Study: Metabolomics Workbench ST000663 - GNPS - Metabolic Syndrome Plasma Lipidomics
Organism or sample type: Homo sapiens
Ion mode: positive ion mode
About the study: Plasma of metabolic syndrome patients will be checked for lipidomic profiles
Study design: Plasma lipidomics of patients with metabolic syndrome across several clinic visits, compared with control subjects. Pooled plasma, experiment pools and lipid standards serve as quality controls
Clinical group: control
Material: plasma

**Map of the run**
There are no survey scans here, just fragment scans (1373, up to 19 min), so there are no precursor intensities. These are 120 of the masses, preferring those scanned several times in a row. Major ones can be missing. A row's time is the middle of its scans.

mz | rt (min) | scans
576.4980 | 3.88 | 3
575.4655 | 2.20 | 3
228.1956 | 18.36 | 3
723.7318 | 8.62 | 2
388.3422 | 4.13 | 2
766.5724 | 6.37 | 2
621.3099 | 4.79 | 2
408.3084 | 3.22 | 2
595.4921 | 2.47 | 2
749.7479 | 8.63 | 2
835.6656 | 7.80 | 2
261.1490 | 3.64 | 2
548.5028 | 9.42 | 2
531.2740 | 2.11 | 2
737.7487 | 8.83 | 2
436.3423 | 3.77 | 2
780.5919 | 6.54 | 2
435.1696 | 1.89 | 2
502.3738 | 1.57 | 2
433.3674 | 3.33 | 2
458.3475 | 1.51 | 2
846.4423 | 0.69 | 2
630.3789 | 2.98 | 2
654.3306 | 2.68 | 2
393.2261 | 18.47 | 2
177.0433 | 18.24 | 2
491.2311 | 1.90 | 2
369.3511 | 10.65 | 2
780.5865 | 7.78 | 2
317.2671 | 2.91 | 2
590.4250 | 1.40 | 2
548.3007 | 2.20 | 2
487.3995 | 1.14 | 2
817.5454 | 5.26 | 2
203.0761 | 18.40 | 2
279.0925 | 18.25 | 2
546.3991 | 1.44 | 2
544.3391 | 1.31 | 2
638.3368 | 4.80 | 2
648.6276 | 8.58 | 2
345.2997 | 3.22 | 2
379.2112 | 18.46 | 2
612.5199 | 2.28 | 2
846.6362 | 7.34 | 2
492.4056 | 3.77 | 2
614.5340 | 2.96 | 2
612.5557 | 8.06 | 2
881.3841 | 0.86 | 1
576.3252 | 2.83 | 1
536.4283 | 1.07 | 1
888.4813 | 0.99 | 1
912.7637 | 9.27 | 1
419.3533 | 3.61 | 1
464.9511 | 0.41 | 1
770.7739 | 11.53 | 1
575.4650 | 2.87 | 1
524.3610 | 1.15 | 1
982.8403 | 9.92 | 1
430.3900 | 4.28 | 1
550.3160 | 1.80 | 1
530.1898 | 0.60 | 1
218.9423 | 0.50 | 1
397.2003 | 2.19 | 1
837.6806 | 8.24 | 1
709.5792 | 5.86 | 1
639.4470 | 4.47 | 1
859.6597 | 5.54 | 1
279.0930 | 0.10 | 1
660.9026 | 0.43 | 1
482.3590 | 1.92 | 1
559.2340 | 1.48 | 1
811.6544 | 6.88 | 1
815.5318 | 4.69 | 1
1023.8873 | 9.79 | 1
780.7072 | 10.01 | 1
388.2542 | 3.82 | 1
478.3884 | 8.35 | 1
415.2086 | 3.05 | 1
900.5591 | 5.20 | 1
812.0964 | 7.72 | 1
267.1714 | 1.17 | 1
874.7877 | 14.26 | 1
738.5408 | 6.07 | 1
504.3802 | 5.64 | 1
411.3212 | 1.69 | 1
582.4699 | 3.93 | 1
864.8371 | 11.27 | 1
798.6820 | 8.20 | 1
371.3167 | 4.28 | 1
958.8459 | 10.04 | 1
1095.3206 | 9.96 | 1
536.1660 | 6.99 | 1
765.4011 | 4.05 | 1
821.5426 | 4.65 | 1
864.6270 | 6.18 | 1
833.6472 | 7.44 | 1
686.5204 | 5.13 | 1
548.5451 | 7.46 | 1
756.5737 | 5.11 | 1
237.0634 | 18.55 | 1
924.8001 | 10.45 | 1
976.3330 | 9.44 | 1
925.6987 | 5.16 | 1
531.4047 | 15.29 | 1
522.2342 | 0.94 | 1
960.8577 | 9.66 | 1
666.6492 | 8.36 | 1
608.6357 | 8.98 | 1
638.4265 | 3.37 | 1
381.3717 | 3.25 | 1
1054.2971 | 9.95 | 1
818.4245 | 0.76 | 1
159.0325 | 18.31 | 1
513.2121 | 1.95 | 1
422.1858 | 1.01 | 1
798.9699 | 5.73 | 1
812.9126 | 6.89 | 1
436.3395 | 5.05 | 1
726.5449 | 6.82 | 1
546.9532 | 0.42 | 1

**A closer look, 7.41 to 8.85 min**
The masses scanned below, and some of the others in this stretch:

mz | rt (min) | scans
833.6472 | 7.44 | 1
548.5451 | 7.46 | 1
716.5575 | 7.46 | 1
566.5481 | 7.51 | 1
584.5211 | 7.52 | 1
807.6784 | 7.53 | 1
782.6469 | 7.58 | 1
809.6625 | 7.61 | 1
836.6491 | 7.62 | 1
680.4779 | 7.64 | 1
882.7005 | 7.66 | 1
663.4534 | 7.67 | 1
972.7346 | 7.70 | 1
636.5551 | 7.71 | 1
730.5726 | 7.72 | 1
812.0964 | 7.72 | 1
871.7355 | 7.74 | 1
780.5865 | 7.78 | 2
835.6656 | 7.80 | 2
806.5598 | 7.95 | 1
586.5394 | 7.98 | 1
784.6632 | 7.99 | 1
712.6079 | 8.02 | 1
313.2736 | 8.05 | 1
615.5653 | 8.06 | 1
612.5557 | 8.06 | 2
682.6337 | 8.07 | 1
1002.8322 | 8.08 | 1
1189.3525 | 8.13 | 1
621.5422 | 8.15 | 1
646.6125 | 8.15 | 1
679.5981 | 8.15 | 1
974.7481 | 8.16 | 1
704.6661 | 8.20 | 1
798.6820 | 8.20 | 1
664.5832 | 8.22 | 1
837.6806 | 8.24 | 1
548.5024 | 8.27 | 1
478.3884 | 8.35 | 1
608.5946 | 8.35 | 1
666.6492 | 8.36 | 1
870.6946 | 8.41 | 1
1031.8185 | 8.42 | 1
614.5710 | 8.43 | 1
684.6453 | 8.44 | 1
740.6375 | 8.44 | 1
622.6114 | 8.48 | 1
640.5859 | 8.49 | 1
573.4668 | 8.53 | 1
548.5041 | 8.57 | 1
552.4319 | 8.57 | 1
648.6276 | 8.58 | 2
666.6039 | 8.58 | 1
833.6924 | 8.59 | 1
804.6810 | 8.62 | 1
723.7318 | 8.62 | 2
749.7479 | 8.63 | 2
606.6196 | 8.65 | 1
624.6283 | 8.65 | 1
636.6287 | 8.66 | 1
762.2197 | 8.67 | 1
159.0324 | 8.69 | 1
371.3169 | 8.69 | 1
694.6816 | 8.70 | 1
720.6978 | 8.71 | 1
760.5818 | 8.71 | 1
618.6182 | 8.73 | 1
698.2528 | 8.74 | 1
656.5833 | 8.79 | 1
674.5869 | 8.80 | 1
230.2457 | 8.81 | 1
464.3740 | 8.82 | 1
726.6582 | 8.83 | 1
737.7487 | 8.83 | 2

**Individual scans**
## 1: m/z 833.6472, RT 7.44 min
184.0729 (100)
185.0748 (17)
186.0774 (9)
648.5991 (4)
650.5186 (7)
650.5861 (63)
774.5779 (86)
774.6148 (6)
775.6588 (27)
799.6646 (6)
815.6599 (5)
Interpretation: The ion is C47H91N2NaO6P+. Likely class: Sphingolipids.
Assigned peaks: 774.5779 C44H82NNaO6P+ (loss of C3H9N)

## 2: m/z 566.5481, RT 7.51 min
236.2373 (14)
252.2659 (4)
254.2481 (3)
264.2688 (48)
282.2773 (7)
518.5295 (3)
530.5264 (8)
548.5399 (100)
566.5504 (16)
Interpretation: Level 3: Cer 36:1;O2 | C36H71NO3 | [M+H]+. Only the total of carbons and double bonds is known.
Assigned peaks: 236.2373 C16H30N+; 264.2688 C18H34N+; 548.5399 C36H70NO2+ (loss of H2O); 566.5504 precursor

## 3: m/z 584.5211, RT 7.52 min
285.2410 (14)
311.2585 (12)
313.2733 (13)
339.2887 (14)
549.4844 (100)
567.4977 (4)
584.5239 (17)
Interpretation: The ion is C35H70NO5+.

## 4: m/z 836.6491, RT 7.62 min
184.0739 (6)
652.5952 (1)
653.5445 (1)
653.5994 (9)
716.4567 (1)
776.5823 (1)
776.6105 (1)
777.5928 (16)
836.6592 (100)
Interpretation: Best ion formula, uncertain: C47H92NNaO7P+. This ion alone may not settle the call.

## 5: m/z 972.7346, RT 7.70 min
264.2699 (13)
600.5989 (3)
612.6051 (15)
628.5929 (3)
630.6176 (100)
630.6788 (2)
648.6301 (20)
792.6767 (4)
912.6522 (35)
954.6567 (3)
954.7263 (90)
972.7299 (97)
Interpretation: [M+H]+ of C54H101NO13. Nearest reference: Hex2Cer 18:1;O2/24:1; the fit is partial. Belongs to dihexosylceramide.
Assigned peaks: 264.2699 C18H34N+; 630.6176 C42H80NO2+; 792.6767 C48H90NO7+; 954.7263 C54H100NO12+ (loss of H2O); 972.7299 precursor

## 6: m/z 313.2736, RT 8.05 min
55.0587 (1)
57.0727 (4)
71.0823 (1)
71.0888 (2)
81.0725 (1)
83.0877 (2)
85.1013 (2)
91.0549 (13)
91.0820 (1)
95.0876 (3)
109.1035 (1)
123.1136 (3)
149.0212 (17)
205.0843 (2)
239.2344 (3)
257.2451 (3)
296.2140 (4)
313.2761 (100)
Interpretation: Best ion formula, uncertain: C19H37O3+. The call may need more than this one scan.

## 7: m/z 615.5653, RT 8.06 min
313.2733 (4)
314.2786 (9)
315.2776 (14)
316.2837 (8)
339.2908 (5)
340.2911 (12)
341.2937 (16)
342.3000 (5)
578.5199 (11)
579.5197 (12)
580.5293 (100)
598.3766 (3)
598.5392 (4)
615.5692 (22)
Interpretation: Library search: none. Formula candidates: C36H75N2O5+ 0.78. If right, neutral C36H71NO5, [M+NH4]+. Under C36H75N2O5+: peaks explained: 598.5392 C36H72NO5+, 580.5293 C36H70NO4+, 316.2837 C18H38NO3+. Precursor loses H2O + NH3 to 580.5293.

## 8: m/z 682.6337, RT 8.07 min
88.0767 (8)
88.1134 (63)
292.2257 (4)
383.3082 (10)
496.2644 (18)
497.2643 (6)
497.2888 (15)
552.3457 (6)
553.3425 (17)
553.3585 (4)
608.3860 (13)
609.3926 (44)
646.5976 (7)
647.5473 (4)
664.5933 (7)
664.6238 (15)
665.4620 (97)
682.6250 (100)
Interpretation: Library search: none. No confident formula. Precursor loses H2O to 664.6238. By mass alone: 88.0767 C4H10NO+.

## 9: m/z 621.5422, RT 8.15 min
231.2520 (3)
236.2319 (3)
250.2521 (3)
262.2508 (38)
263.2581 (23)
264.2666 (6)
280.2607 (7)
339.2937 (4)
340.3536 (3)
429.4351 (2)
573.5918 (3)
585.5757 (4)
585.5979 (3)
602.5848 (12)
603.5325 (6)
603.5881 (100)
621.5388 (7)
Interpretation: Best ion formula, uncertain: C39H73O5+. Some main peaks are unassigned, so the spectrum may be mixed.

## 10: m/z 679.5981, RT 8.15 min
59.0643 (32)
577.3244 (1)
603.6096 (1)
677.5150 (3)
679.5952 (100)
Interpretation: Best ion formula, uncertain: C41H79N2O5+. This ion alone may not settle the call.

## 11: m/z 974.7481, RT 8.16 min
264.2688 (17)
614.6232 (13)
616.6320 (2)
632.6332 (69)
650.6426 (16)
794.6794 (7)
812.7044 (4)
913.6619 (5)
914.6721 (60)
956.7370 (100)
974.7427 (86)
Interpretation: C54H104NO13+ fits the precursor's mass; [M+H]+ of C54H103NO13. Structure not assigned.
Assigned peaks: 264.2688 C18H34N+; 614.6232 C42H80NO+; 632.6332 C42H82NO2+; 650.6426 C42H84NO3+; 914.6721 C51H94O13+•; 956.7370 C54H102NO12+ (loss of H2O); 974.7427 precursor

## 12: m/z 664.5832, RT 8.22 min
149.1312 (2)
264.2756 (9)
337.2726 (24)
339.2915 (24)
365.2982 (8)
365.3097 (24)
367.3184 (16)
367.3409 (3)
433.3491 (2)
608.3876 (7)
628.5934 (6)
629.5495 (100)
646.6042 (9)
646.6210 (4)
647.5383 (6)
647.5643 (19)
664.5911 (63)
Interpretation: The ion is C41H78NO5+. Likely class: Glycerolipids. This scan alone may not settle the call.
Assigned peaks: 337.2726 C21H37O3+; 339.2915 C21H39O3+; 365.3097 C26H39N+•; 629.5495 C41H73O4+ (loss of H2O + NH3); 647.5643 C41H75O5+ (loss of NH3); 664.5911 precursor

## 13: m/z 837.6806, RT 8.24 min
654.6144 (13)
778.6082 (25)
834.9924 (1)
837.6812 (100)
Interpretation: Likely the lipid SM 42:1;O2 (C47H95N2O6P, [M+Na]+).
Assigned peaks: 778.6082 C44H86NNaO6P+ (loss of C3H9N); 837.6812 precursor

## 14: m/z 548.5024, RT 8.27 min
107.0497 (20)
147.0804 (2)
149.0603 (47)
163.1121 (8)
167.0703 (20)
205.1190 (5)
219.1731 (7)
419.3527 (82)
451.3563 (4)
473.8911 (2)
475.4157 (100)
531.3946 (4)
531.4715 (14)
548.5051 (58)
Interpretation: Tentatively Irganox 1076, CCCCCCCCCCCCCCCCCCOC(=O)CCc1cc(C(C)(C)C)c(O)c(C(C)(C)C)c1 or a related isomer (C35H62O3, [M+NH4]+). Likely class: Fatty Acyls.
Assigned peaks: 107.0497 C7H7O+; 149.0603 C9H9O2+; 163.1121 C11H15O+; 167.0703 C9H11O3+; 419.3527 C27H47O3+; 475.4157 C31H55O3+ (loss of C4H11N); 548.5051 precursor

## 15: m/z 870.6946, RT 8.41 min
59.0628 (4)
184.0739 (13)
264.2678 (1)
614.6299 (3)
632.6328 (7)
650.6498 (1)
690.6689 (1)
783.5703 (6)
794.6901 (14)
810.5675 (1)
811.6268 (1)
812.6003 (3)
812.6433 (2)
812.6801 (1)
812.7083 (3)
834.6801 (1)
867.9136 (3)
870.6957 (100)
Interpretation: The ion is C50H97NO8P+.

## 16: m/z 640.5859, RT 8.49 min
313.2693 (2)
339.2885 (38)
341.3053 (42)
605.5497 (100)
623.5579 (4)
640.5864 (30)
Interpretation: The fragments point to diacylglycerol: DG 18:0_18:1, C39H74O5, [M+NH4]+.
Assigned peaks: 339.2885 C21H39O3+; 341.3053 C21H41O3+; 605.5497 C39H73O4+ (loss of H2O + NH3); 623.5579 C39H75O5+ (loss of NH3); 640.5864 precursor

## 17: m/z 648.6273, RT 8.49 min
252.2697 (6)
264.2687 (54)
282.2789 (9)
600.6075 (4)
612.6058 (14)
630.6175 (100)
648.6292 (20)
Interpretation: Lipid: Cer 18:1;O2/24:1 (C42H81NO3, [M+H]+).
Assigned peaks: 252.2697 C17H34N+; 264.2687 C18H34N+; 282.2789 C18H36NO+; 612.6058 C42H78NO+ (loss of 2 H2O); 630.6175 C42H80NO2+ (loss of H2O); 648.6292 precursor

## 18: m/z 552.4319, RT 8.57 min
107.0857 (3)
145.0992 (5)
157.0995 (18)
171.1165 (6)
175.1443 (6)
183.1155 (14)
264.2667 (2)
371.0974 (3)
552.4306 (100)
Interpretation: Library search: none. No confident formula. By mass alone: 171.1165 C13H15+, 107.0857 C8H11+.

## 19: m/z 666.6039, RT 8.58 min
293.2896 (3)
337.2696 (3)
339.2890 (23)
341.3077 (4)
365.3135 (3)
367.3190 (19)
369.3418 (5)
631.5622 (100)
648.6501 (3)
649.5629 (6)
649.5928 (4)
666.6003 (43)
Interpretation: [M+NH4]+ of DG 18:1_20:1, C41H76O5 (rule-based lipid annotation).
Assigned peaks: 339.2890 C21H39O3+; 367.3190 C23H43O3+; 666.6003 precursor

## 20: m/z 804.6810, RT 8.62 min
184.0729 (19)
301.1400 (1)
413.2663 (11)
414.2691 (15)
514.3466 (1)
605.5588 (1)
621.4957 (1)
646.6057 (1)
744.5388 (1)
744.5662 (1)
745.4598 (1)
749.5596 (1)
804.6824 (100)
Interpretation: Lipid: PC O-38:0 (C46H94NO7P, [M+H]+).
Assigned peaks: 184.0729 C5H15NO4P+; 413.2663 C19H42O7P+; 804.6824 precursor

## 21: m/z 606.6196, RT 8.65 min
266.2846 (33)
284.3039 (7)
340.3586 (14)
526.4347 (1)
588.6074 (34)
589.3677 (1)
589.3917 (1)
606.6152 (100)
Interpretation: The ion is C40H80NO2+. Likely class: Sphingolipids.
Assigned peaks: 266.2846 C18H36N+; 340.3586 C22H46NO+; 588.6074 C40H78NO+ (loss of H2O); 606.6152 precursor

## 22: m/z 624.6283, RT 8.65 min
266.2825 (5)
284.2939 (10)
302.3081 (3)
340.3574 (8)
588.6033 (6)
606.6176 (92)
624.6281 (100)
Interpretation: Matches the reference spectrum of Cer 40:0;O2: C40H81NO3, ion [M+H]+. Belongs to ceramide.
Assigned peaks: 284.2939 C18H38NO+; 340.3574 C22H46NO+; 606.6176 C40H80NO2+ (loss of H2O); 624.6281 precursor

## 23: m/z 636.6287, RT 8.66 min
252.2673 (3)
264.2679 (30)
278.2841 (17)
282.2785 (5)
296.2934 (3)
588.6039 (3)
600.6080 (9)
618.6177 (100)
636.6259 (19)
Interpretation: The ion is C41H82NO3+. Likely class: Sphingolipids.
Assigned peaks: 264.2679 C18H34N+; 278.2841 C19H36N+; 282.2785 C18H36NO+; 600.6080 C41H78NO+ (loss of 2 H2O); 618.6177 C41H80NO2+ (loss of H2O); 636.6259 precursor

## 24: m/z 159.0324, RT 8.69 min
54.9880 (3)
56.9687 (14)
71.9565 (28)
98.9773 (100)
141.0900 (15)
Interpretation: Likely inorganic or metal-containing ion.

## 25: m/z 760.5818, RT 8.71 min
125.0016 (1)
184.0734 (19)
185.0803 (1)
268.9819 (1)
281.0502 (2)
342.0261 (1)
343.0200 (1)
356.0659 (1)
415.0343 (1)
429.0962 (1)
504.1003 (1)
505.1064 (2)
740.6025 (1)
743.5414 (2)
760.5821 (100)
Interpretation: [M+H]+ of PC 34:1, C42H82NO8P (rule-based lipid annotation). Only the total of carbons and double bonds is known.
Assigned peaks: 184.0734 C5H15NO4P+; 185.0803 C9H13O4+; 760.5821 precursor

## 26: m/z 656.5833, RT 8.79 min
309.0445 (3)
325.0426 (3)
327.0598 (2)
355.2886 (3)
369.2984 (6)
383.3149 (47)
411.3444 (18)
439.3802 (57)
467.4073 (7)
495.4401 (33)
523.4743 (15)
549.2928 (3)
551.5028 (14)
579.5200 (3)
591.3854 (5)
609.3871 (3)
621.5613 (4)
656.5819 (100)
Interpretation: [M+NH4]+ of TG 36:0, C39H74O6 (rule-based lipid annotation).
Assigned peaks: 369.2984 C22H41O4+; 383.3149 C23H43O4+; 439.3802 C27H51O4+; 467.4073 C29H55O4+; 495.4401 C31H59O4+; 523.4743 C33H63O4+; 551.5028 C35H67O4+; 656.5819 precursor

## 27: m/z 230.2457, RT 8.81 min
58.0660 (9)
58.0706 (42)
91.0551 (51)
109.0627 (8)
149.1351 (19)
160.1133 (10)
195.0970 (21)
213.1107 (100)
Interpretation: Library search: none. No confident formula.

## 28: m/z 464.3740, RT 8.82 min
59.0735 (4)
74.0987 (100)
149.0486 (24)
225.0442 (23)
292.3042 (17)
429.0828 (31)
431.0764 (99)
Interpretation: Best ion formula, uncertain: C28H50NO4+. This scan alone may not settle the call. Some main peaks are unassigned, so the spectrum may be mixed.

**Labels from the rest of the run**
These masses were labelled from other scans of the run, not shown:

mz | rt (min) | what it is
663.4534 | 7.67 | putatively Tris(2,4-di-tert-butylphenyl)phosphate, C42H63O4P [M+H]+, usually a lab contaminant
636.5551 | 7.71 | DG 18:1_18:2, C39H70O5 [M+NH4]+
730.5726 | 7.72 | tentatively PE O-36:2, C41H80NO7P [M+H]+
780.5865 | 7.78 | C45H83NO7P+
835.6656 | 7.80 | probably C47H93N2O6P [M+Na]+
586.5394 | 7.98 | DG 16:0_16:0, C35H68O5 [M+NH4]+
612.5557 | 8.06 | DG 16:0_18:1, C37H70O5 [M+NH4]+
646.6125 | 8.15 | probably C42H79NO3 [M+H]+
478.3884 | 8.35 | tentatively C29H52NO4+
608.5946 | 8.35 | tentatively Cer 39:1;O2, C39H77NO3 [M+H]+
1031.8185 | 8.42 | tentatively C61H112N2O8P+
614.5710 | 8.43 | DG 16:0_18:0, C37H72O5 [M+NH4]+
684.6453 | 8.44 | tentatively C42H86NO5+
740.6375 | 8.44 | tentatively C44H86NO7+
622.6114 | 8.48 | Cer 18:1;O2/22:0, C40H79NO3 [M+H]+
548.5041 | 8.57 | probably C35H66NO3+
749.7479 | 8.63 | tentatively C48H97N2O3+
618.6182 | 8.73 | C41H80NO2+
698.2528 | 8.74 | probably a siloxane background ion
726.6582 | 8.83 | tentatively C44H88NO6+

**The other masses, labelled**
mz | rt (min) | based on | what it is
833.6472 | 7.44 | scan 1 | C47H91N2NaO6P+
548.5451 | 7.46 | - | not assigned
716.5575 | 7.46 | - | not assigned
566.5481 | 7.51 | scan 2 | Cer 36:1;O2, C36H71NO3 [M+H]+
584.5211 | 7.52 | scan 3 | probably C35H70NO5+
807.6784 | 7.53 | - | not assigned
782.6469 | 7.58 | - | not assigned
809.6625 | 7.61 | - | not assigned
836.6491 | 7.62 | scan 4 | tentatively C47H92NNaO7P+
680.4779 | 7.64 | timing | probably [M+NH4]+ of the molecule that gives 663.4534 (putatively Tris(2,4-di-tert-butylphenyl)phosphate), usually a lab contaminant
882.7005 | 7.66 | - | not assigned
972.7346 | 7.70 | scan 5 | tentatively Hex2Cer 18:1;O2/24:1 or an isomer, C54H101NO13 [M+H]+
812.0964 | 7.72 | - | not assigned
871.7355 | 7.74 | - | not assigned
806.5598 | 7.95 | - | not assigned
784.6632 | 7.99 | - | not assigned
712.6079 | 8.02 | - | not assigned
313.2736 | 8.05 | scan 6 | tentatively C19H37O3+
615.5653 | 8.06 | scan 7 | not assigned
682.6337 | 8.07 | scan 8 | not assigned
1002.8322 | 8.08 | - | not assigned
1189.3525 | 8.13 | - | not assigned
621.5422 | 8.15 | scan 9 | tentatively C39H73O5+ (the spectrum may be mixed)
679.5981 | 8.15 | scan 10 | tentatively C41H79N2O5+
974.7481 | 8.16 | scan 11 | probably C54H103NO13 [M+H]+
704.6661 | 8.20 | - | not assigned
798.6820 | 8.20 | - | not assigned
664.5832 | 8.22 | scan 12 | probably C41H78NO5+
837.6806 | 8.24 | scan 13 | likely SM 42:1;O2, C47H95N2O6P [M+Na]+
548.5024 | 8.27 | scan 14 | tentatively Irganox 1076 or an isomer, C35H62O3 [M+NH4]+, usually a lab contaminant
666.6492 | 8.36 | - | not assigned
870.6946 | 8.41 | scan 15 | probably C50H97NO8P+
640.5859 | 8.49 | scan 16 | DG 18:0_18:1, C39H74O5 [M+NH4]+
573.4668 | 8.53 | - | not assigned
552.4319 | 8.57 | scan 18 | not assigned
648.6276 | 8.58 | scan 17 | Cer 18:1;O2/24:1, C42H81NO3 [M+H]+
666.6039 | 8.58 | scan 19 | DG 18:1_20:1, C41H76O5 [M+NH4]+
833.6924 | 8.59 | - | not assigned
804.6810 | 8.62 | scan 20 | PC O-38:0, C46H94NO7P [M+H]+
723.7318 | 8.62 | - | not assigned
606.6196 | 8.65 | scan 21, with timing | probably [M+H-H2O]+ of the molecule that gives 624.6283 (putatively Cer 40:0;O2)
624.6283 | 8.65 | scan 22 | putatively Cer 40:0;O2, C40H81NO3 [M+H]+
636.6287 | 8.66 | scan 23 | C41H82NO3+
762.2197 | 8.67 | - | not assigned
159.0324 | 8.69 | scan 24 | probably an inorganic or metal-containing ion
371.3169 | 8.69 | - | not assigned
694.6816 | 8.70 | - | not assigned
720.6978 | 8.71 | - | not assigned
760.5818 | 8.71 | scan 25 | PC 34:1, C42H82NO8P [M+H]+
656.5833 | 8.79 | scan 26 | TG 36:0, C39H74O6 [M+NH4]+
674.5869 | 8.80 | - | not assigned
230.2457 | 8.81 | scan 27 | not assigned
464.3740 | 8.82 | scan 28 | tentatively C28H50NO4+ (the spectrum may be mixed)
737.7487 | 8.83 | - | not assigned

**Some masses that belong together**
- At 7.67 min, 2 masses probably come from one molecule, putatively Tris(2,4-di-tert-butylphenyl)phosphate (C42H63O4P), usually a lab contaminant: 663.4534 [M+H]+ and 680.4779 [M+NH4]+.
- At 8.65 min, 2 masses probably come from one molecule, putatively Cer 40:0;O2 (C40H81NO3): 624.6283 [M+H]+ and 606.6196 [M+H-H2O]+.